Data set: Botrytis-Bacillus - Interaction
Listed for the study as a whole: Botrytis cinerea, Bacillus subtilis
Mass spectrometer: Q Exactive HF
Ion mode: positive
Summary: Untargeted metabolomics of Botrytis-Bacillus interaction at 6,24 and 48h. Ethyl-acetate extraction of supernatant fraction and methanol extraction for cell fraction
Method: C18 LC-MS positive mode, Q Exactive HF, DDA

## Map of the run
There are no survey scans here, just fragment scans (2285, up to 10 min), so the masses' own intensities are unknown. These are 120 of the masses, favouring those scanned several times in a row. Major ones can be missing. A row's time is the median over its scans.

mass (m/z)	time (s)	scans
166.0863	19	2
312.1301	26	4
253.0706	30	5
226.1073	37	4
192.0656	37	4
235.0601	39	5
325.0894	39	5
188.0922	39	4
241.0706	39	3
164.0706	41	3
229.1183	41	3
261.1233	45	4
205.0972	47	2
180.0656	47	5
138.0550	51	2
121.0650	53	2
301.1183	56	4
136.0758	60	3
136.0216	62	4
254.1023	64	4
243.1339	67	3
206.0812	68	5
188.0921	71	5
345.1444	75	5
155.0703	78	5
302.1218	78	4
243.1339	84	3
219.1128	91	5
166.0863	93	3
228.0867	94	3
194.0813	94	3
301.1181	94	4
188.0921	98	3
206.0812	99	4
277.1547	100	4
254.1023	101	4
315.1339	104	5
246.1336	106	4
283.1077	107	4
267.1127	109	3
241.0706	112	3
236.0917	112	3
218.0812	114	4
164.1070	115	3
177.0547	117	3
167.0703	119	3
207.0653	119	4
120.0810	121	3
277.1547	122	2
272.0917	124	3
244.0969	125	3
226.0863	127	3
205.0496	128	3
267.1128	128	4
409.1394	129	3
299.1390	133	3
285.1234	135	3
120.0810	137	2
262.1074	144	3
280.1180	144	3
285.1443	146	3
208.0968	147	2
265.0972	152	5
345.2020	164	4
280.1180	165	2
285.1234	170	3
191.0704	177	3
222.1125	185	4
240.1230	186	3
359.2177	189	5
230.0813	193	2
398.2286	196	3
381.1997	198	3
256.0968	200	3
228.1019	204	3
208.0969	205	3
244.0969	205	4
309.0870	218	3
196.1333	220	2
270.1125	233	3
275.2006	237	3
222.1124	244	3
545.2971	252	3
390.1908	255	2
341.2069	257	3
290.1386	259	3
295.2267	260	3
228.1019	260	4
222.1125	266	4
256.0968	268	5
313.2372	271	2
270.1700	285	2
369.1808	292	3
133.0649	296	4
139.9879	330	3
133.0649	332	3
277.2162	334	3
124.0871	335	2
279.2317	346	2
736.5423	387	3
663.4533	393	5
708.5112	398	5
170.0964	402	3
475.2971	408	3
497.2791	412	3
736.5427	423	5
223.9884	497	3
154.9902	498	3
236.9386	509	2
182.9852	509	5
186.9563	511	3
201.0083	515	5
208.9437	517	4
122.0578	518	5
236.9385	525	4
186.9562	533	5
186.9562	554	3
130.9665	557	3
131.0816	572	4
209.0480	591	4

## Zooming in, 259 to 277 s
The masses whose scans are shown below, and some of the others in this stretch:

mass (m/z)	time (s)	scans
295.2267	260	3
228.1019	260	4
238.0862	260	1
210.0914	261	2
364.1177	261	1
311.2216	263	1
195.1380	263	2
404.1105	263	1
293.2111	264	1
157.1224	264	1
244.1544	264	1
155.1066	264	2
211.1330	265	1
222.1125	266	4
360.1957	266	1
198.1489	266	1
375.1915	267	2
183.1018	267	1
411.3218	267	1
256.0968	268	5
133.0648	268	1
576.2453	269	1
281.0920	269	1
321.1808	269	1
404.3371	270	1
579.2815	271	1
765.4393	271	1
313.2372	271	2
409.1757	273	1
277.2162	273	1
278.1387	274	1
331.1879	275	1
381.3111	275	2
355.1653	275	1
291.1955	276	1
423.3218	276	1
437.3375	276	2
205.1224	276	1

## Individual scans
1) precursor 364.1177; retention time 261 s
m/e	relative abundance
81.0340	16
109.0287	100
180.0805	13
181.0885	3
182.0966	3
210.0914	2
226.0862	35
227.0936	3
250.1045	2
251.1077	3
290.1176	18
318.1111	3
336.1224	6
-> Ion formula C21H18NO5+; adduct and structure open. Estimated probability 0.97.
Peak assignments: 290.1176 C19H16NO2+ loss of C2H2O3 | 226.0862 C14H12NO2+ | 180.0805 C13H10N+ | 109.0287 C6H5O2+ | 81.0340 C5H5O+

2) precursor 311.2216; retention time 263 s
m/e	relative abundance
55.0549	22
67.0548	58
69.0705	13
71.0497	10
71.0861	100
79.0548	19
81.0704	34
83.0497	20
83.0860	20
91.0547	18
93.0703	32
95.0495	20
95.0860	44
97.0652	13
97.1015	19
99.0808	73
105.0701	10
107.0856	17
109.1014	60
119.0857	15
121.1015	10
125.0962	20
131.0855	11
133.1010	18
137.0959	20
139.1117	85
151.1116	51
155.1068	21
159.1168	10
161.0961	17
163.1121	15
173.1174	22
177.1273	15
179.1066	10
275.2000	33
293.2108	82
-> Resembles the [M+H]+ spectrum of FA 18:3;O (m/z 295.2268); the precursor differs by +O. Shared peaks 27, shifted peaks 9. Ion C18H31O4+, neutral C18H30O4. Reads as an extra oxygen (hydroxylated or oxidized form). The formula is firmer than the structure.
Peak assignments: 293.2108 C18H29O3+ loss of H2O | 179.1066 C11H15O2+ | 177.1273 C12H17O+ | 163.1121 C11H15O+ | 161.0961 C11H13O+ | 159.1168 C12H15+ | 151.1116 C10H15O+ | 139.1117 C9H15O+ | 137.0959 C9H13O+ | 133.1010 C10H13+ | 131.0855 C10H11+ | 125.0962 C8H13O+ | 121.1015 C9H13+ | 119.0857 C9H11+ | 109.1014 C8H13+ | 107.0856 C8H11+ | 105.0701 C8H9+ | 99.0808 C6H11O+ | 97.1015 C7H13+ | 97.0652 C6H9O+ | 95.0860 C7H11+ | 95.0495 C6H7O+ | 93.0703 C7H9+ | 91.0547 C7H7+ | 83.0860 C6H11+ | 83.0497 C5H7O+ | 81.0704 C6H9+ | 79.0548 C6H7+ | 71.0861 C5H11+ | 71.0497 C4H7O+ | 69.0705 C5H9+ | 67.0548 C5H7+ | 55.0549 C4H7+

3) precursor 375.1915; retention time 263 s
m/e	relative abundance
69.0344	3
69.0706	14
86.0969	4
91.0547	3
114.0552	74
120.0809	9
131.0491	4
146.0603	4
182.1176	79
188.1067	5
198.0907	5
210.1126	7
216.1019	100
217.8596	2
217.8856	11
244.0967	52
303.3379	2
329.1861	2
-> C20H27N2O5+; most likely C20H26N2O5 as [M+H]+. No structure assigned. Estimated probability 0.82. Likely class: Carboxylic acids and derivatives.
Peak assignments: 244.0967 C14H14NO3+ | 216.1019 C13H14NO2+ | 210.1126 C11H16NO3+ | 188.1067 C12H14NO+ | 182.1176 C10H16NO2+ | 120.0809 C8H10N+ | 114.0552 C5H8NO2+ | 86.0969 C5H12N+ | 69.0706 C5H9+

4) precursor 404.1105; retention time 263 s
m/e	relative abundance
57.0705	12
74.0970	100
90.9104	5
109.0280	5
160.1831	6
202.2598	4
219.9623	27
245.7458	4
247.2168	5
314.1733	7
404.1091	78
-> By mass alone: 74.0970 C4H12N+, 57.0705 C4H9+.

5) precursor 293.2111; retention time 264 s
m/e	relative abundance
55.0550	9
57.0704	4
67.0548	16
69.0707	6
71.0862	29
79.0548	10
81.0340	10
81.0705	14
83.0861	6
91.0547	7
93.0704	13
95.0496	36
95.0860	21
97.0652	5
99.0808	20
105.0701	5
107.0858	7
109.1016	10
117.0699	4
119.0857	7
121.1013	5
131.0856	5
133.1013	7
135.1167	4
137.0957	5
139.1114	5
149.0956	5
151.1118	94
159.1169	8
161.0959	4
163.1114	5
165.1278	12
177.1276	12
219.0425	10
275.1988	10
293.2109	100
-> Elutes with scan 2, and the two masses fit one molecule, C18H30O4, as [M+H]+ there and [M+H-H2O]+ here. That would make the ion C18H29O3+.
Peak assignments: 293.2109 C18H29O3+ (precursor) | 177.1276 C12H17O+ | 165.1278 C11H17O+ | 163.1114 C11H15O+ | 161.0959 C11H13O+ | 159.1169 C12H15+ | 151.1118 C10H15O+ | 149.0956 C10H13O+ | 139.1114 C9H15O+ | 137.0957 C9H13O+ | 135.1167 C10H15+ | 133.1013 C10H13+ | 131.0856 C10H11+ | 121.1013 C9H13+ | 119.0857 C9H11+ | 117.0699 C9H9+ | 109.1016 C8H13+ | 107.0858 C8H11+ | 105.0701 C8H9+ | 99.0808 C6H11O+ | 97.0652 C6H9O+ | 95.0860 C7H11+ | 95.0496 C6H7O+ | 93.0704 C7H9+ | 91.0547 C7H7+ | 83.0861 C6H11+ | 81.0705 C6H9+ | 81.0340 C5H5O+ | 79.0548 C6H7+ | 71.0862 C5H11+ | 69.0707 C5H9+ | 67.0548 C5H7+ | 57.0704 C4H9+ | 55.0550 C4H7+

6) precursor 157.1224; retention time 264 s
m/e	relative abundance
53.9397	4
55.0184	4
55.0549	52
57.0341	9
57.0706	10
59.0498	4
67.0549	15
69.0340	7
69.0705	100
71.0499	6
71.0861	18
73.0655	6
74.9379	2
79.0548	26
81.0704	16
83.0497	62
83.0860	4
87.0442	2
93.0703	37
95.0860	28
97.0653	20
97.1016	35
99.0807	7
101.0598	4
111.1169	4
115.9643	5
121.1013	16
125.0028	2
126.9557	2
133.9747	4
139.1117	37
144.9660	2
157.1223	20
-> C9H17O2+; most likely C9H16O2 as [M+H]+. No structure assigned. Estimated probability 0.94.
Peak assignments: 157.1223 C9H17O2+ (precursor) | 139.1117 C9H15O+ loss of H2O | 121.1013 C9H13+ loss of 2 H2O | 111.1169 C8H15+ loss of CH2O2 | 99.0807 C6H11O+ loss of C3H6O | 97.1016 C7H13+ loss of C2H4O2 | 97.0653 C6H9O+ loss of C3H8O | 95.0860 C7H11+ loss of C2H6O2 | 93.0703 C7H9+ | 83.0860 C6H11+ loss of C3H6O2 | 83.0497 C5H7O+ loss of C4H10O | 81.0704 C6H9+ loss of C3H8O2 | 79.0548 C6H7+ | 73.0655 C4H9O+ loss of C5H8O | 71.0861 C5H11+ loss of C4H6O2 | 71.0499 C4H7O+ loss of C5H10O | 69.0705 C5H9+ loss of C4H8O2 | 69.0340 C4H5O+ loss of C5H12O | 67.0549 C5H7+ loss of C4H10O2 | 57.0706 C4H9+ | 57.0341 C3H5O+ | 55.0549 C4H7+ | 55.0184 C3H3O+
Structure candidates for C9H16O2 [M+H]+, most likely first: Hept-trans-2-en-1-yl acetate, CCCCC=CCOC(C)=O: 5% | hex-2-en-1-yl propanoate, CCCC=CCOC(=O)CC: 5% | Delta-nonalactone, CCCCC1CCCC(=O)O1: 4% | Allyl hexanoate, C=CCOC(=O)CCCCC: 3% | other: 83%

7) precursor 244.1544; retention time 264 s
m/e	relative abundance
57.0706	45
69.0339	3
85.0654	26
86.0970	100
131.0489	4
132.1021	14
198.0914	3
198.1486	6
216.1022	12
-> Ion formula C12H22NO4+; adduct and structure open. Estimated probability 1.00.
Peak assignments: 198.1486 C11H20NO2+ loss of CH2O2 | 132.1021 C6H14NO2+ | 86.0970 C5H12N+ | 85.0654 C5H9O+ | 57.0706 C4H9+

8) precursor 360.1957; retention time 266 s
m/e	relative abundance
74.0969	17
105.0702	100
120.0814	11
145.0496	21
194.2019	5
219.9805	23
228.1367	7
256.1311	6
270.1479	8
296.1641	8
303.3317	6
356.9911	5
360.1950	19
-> By mass alone: 145.0496 C6H9O4+, 120.0814 C8H10N+, 105.0702 C8H9+, 74.0969 C4H12N+.

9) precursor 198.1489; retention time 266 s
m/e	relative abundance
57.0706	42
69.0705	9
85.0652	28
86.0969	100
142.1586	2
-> Ion formula C11H20NO2+; adduct and structure open. Estimated probability 1.00.
Peak assignments: 86.0969 C5H12N+ | 85.0652 C5H9O+ | 69.0705 C5H9+ | 57.0706 C4H9+

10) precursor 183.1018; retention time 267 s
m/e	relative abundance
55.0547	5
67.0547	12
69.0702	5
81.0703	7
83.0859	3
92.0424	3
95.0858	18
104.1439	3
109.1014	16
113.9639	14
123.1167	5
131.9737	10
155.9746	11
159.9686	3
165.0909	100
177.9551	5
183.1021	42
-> C10H15O3+; most likely C10H14O3 as [M+H]+. No structure assigned. Estimated probability 0.98.
Peak assignments: 183.1021 C10H15O3+ (precursor) | 165.0909 C10H13O2+ loss of H2O | 109.1014 C8H13+ loss of C2H2O3 | 95.0858 C7H11+ loss of C3H4O3 | 81.0703 C6H9+ | 69.0702 C5H9+ | 67.0547 C5H7+ | 55.0547 C4H7+

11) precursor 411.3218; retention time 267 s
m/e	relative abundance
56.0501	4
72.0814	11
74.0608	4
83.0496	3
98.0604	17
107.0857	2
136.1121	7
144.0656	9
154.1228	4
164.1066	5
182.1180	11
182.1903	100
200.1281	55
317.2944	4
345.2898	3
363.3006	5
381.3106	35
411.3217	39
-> Ion formula C23H43N2O4+; adduct and structure open. Estimated probability 0.97.
Peak assignments: 411.3217 C23H43N2O4+ (precursor) | 363.3006 C22H39N2O2+ loss of CH4O2 | 200.1281 C10H18NO3+ | 182.1903 C12H24N+ | 182.1180 C10H16NO2+ | 164.1066 C10H14NO+ | 154.1228 C9H16NO+ | 144.0656 C6H10NO3+ | 136.1121 C9H14N+ | 98.0604 C5H8NO+ | 74.0608 C3H8NO+ | 72.0814 C4H10N+

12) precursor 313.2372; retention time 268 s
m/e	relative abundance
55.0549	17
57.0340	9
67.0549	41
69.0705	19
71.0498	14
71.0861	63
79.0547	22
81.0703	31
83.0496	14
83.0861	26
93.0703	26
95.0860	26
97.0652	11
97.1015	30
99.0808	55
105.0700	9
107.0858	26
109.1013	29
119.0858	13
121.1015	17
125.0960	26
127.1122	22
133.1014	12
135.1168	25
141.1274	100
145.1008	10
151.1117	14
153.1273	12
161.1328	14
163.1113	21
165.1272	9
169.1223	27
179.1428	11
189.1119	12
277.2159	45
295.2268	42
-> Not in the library, but it fragments like FA 18:2;O offset by +15.9949 = +O. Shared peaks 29, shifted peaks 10. That gives C18H32O4 ([M+H]+). Most simply an extra oxygen (hydroxylated or oxidized form), position undetermined. The formula is firmer than the structure.
Peak assignments: 295.2268 C18H31O3+ loss of H2O | 277.2159 C18H29O2+ loss of 2 H2O | 189.1119 C9H17O4+ | 179.1428 C12H19O+ | 169.1223 C10H17O2+ | 165.1272 C11H17O+ | 163.1113 C11H15O+ | 161.1328 C12H17+ | 153.1273 C10H17O+ | 151.1117 C10H15O+ | 145.1008 C11H13+ | 135.1168 C10H15+ | 133.1014 C10H13+ | 127.1122 C8H15O+ | 125.0960 C8H13O+ | 121.1015 C9H13+ | 119.0858 C9H11+ | 109.1013 C8H13+ | 107.0858 C8H11+ | 105.0700 C8H9+ | 99.0808 C6H11O+ | 97.1015 C7H13+ | 97.0652 C6H9O+ | 95.0860 C7H11+ | 93.0703 C7H9+ | 83.0861 C6H11+ | 83.0496 C5H7O+ | 81.0703 C6H9+ | 79.0547 C6H7+ | 71.0861 C5H11+ | 71.0498 C4H7O+ | 69.0705 C5H9+ | 67.0549 C5H7+ | 55.0549 C4H7+

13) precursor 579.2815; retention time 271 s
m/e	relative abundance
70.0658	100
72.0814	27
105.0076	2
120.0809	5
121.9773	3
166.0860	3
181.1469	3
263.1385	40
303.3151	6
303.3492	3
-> By mass alone: 120.0809 C8H10N+, 72.0814 C4H10N+, 70.0658 C4H8N+.

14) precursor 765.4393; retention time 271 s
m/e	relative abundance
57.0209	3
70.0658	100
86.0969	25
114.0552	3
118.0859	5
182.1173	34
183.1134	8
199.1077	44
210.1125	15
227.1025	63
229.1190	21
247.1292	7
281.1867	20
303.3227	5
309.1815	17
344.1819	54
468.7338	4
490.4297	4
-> By mass alone: 86.0969 C5H12N+, 70.0658 C4H8N+.

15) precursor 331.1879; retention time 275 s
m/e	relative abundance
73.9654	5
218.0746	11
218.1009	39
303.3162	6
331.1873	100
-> Tentative composition C18H28NaO4+. This ion alone may not settle the call.

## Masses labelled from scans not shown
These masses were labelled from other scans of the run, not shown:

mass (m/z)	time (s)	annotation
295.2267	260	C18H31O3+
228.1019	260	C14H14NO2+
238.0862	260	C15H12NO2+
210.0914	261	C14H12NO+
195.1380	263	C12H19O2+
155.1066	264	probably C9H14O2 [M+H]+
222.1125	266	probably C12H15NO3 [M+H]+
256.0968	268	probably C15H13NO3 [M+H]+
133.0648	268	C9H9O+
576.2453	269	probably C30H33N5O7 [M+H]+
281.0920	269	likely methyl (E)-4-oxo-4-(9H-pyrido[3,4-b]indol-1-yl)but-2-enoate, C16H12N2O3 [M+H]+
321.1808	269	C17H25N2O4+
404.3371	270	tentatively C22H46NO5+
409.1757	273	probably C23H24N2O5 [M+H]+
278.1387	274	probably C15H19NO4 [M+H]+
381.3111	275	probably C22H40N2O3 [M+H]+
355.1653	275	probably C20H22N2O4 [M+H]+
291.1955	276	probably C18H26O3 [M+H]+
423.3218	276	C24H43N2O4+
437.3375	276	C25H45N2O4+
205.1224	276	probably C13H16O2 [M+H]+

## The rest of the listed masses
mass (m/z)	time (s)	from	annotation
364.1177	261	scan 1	C21H18NO5+
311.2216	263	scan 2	probably C18H30O4 [M+H]+
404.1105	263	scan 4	unknown
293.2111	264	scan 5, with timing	probably [M+H-H2O]+ of the molecule that gives 311.2216 (C18H30O4)
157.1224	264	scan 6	probably C9H16O2 [M+H]+
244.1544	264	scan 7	C12H22NO4+
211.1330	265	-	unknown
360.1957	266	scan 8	unknown
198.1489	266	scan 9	C11H20NO2+
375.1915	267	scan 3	probably C20H26N2O5 [M+H]+
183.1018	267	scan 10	probably C10H14O3 [M+H]+
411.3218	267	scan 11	C23H43N2O4+
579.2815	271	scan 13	unknown
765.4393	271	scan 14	unknown
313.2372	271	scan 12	probably C18H32O4 [M+H]+
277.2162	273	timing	probably [M+H-2H2O]+ of the molecule that gives 313.2372 (C18H32O4)
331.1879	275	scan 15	tentatively C18H28NaO4+

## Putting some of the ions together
- At 263 s, 2 masses probably come from one molecule, C18H30O4: 311.2216 [M+H]+ and 293.2111 [M+H-H2O]+.
- At 271 s, 2 masses probably come from one molecule, C18H32O4: 313.2372 [M+H]+ and 277.2162 [M+H-2H2O]+.